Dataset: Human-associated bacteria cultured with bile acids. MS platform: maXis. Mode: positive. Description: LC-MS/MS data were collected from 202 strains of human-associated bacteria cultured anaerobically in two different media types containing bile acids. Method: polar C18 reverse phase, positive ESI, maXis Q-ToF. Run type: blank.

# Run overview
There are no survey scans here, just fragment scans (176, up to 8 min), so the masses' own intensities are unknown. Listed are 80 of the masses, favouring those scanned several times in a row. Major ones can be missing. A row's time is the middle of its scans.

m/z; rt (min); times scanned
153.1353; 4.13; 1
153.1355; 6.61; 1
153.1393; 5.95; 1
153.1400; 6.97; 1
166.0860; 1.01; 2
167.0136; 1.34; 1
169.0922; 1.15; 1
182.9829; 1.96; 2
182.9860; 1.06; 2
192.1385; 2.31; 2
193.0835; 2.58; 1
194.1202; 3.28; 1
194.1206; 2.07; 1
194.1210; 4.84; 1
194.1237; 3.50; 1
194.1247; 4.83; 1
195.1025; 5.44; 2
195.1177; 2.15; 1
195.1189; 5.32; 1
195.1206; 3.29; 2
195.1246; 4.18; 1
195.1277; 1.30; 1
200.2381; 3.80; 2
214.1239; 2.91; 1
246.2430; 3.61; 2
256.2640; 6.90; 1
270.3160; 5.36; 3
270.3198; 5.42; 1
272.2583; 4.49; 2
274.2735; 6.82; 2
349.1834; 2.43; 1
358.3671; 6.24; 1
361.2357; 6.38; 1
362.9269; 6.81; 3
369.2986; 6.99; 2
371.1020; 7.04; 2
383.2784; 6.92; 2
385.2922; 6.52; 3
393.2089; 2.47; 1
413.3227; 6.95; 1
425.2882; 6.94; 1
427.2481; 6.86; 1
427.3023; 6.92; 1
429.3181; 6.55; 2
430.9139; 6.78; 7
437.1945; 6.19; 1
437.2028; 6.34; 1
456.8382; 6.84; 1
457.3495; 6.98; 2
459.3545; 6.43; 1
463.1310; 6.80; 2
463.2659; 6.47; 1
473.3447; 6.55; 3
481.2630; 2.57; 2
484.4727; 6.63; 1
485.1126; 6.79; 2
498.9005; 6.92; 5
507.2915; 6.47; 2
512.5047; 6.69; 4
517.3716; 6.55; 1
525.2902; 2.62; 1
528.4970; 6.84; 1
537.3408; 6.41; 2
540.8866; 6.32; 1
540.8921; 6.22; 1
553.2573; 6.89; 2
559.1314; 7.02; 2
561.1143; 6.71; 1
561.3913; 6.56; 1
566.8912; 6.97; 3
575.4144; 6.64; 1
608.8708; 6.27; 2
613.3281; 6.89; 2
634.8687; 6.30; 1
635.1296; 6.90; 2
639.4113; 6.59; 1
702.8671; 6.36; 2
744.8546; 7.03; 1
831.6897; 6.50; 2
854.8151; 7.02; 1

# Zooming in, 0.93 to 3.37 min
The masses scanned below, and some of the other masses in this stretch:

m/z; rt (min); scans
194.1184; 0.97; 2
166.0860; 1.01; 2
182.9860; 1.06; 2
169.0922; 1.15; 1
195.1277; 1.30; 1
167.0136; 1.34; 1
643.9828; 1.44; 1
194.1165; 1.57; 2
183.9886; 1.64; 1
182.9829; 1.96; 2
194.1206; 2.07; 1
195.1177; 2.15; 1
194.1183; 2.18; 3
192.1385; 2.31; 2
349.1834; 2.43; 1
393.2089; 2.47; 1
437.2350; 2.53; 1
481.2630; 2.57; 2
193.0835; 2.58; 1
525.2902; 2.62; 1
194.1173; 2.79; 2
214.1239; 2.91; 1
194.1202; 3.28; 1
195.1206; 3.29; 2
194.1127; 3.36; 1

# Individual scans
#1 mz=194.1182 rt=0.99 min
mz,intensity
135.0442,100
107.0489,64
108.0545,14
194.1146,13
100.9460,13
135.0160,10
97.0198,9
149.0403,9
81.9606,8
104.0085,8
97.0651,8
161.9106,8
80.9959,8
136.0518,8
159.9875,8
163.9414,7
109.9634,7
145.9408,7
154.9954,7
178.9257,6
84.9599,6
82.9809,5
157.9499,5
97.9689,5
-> Ion formula probably C11H16NO2+. This scan alone may not settle the call.
Peak formulas, by exact mass:
  97.0651 C6H9O+ loss of C5H7NO
  107.0489 C7H7O+ loss of C4H9NO
  135.0442 C8H7O2+ loss of C3H9N

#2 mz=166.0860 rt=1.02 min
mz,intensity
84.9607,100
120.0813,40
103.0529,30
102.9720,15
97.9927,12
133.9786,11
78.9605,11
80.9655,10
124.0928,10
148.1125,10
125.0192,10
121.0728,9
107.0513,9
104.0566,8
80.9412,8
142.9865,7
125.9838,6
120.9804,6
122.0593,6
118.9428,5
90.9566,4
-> Ion formula probably C9H12NO2+. This scan alone may not settle the call. Some main peaks are unassigned, so the spectrum may be mixed.

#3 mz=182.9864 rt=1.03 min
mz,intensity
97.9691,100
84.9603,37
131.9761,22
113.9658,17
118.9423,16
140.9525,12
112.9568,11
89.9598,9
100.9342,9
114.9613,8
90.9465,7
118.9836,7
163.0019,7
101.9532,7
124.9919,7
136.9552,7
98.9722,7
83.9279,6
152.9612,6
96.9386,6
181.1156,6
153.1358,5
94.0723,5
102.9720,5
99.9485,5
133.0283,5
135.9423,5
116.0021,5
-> Reads as inorganic or metal-containing ion.

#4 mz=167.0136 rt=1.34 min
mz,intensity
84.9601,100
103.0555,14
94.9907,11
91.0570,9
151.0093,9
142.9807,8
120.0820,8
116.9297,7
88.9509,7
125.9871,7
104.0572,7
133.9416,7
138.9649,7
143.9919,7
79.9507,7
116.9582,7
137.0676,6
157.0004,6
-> Reads as inorganic or metal-containing ion. This scan alone may not settle the call.

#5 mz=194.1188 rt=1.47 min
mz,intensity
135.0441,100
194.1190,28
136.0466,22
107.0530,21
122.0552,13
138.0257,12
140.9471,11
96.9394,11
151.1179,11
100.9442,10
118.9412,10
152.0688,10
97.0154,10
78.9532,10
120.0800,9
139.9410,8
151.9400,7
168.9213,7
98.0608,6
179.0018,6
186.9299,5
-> Ion formula C11H16NO2+; adduct and structure open. This scan alone may not settle the call. Some main peaks are unassigned, so the spectrum may be mixed.

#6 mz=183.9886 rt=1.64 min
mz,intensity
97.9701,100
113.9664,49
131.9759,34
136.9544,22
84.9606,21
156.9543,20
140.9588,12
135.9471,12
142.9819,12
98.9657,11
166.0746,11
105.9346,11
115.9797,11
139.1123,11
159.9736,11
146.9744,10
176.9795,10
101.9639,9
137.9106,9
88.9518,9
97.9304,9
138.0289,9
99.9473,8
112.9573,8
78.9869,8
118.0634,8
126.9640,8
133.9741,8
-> Reads as inorganic or metal-containing ion.

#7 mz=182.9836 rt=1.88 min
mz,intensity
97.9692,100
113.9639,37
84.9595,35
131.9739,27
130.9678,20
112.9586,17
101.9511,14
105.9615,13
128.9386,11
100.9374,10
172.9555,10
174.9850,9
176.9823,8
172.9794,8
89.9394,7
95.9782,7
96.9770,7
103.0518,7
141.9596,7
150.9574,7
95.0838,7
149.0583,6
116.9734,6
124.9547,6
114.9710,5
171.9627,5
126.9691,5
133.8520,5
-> Reads as inorganic or metal-containing ion.

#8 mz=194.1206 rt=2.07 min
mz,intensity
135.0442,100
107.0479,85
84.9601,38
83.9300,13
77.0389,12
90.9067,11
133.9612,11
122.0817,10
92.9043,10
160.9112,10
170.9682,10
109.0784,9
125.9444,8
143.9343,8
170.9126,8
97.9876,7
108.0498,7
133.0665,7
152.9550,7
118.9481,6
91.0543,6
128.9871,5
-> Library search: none. No confident formula.

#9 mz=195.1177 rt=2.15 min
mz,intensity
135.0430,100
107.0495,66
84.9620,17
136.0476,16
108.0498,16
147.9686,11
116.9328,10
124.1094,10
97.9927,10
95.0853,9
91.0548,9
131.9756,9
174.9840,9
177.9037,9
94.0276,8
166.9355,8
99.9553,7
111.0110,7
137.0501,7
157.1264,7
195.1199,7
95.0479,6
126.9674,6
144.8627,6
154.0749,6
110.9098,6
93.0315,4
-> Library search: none. No confident formula. By mass alone: 91.0548 C7H7+.

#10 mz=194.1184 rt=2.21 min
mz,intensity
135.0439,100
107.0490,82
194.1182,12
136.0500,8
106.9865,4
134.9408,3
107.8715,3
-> Ion formula C11H16NO2+; adduct and structure open. This scan alone may not settle the call.
Peak formulas, by exact mass:
  107.0490 C7H7O+ loss of C4H9NO
  135.0439 C8H7O2+ loss of C3H9N
  194.1182 C11H16NO2+ (precursor)

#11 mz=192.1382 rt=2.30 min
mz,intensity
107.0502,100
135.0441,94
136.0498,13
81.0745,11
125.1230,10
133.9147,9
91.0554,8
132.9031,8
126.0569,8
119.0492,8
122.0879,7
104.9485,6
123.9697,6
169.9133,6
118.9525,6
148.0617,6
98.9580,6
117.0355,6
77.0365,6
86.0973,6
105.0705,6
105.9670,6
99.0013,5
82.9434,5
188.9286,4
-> Ion formula C12H18NO+; adduct and structure open. Some main peaks are unassigned, so the spectrum may be mixed.

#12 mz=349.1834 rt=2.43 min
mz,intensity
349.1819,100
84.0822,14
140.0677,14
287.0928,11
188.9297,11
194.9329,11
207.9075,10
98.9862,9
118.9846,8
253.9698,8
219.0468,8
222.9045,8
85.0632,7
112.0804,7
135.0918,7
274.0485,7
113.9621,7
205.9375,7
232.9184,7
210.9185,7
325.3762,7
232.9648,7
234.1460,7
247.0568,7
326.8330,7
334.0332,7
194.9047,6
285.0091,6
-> Ion formula probably C18H23F2N4O+. This scan alone may not settle the call.

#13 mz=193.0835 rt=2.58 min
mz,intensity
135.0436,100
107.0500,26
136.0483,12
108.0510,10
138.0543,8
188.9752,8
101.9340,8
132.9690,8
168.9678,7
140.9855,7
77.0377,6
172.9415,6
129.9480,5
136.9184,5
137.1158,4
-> Ion formula probably C9H14NaO3+. This scan alone may not settle the call.

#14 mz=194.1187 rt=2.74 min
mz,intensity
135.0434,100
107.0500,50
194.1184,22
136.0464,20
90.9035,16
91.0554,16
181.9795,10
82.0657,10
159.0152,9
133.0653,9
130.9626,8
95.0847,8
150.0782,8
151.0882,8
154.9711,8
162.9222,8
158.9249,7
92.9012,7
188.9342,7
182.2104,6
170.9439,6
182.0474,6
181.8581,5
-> Ion formula C11H16NO2+; adduct and structure open. This scan alone may not settle the call.
Peak formulas, by exact mass:
  82.0657 C5H8N+
  95.0847 C7H11+ loss of C4H5NO2
  107.0500 C7H7O+ loss of C4H9NO
  133.0653 C9H9O+ loss of C2H7NO
  135.0434 C8H7O2+ loss of C3H9N
  194.1184 C11H16NO2+ (precursor)
Chance of each structure:
  (4-carboxyphenyl)methyl-trimethylazanium, C[N+](C)(C)Cc1ccc(C(=O)O)cc1 as [M]+: 13%
  2-phenyl-2-(trimethylazaniumyl)acetate, C[N+](C)(C)C(C(=O)[O-])c1ccccc1 as [M+H]+: 3%
  C[N+](C)(C)CC(=O)c1ccc(O)cc1 as [M]+ (in silico): 3%
  not listed: 81%

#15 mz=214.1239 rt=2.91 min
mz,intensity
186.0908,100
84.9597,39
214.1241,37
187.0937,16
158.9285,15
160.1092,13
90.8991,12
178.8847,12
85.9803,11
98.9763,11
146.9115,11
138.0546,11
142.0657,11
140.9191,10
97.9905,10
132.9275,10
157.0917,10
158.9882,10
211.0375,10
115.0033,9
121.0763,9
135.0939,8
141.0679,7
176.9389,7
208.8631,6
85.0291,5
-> Ion formula C14H16NO+; adduct and structure open. This scan alone may not settle the call. Some main peaks are unassigned, so the spectrum may be mixed.

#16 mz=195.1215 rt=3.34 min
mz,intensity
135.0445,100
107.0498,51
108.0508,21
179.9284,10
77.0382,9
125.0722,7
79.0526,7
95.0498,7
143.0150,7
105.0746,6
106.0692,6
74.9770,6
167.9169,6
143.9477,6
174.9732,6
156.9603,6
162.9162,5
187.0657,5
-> Ion formula probably C11H16NO2+. The selected precursor is its M+1 isotope peak.

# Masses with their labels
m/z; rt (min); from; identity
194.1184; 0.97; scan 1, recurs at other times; tentatively C11H16NO2+ (perhaps background, or a peak's tail)
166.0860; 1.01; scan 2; tentatively C9H12NO2+ (the spectrum may be mixed)
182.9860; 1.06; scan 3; probably an inorganic or metal-containing ion
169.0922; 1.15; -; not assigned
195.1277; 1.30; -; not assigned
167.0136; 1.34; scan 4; probably an inorganic or metal-containing ion
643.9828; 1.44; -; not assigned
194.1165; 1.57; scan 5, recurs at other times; probably C11H16NO2+ (the spectrum may be mixed) (perhaps background, or a peak's tail)
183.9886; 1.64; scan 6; probably an inorganic or metal-containing ion
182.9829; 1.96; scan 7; probably an inorganic or metal-containing ion
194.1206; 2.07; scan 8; not assigned
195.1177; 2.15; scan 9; not assigned
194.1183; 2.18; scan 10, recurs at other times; probably C11H16NO2+ (perhaps background, or a peak's tail)
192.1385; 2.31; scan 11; probably C12H18NO+ (the spectrum may be mixed)
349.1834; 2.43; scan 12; tentatively C18H23F2N4O+
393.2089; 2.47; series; probably a PEG-type polymer or detergent, in a series 44.026 Da apart in neutral mass
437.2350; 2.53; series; probably a PEG-type polymer or detergent, in a series 44.026 Da apart in neutral mass
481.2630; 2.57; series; probably a PEG-type polymer or detergent, in a series 44.026 Da apart in neutral mass
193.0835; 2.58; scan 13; tentatively C9H14NaO3+
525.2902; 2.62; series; probably a PEG-type polymer or detergent, in a series 44.026 Da apart in neutral mass
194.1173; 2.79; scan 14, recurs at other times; probably C11H16NO2+ (perhaps background, or a peak's tail)
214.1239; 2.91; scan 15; probably C14H16NO+ (the spectrum may be mixed)
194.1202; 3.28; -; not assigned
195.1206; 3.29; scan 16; perhaps an isotope peak of C11H16NO2+
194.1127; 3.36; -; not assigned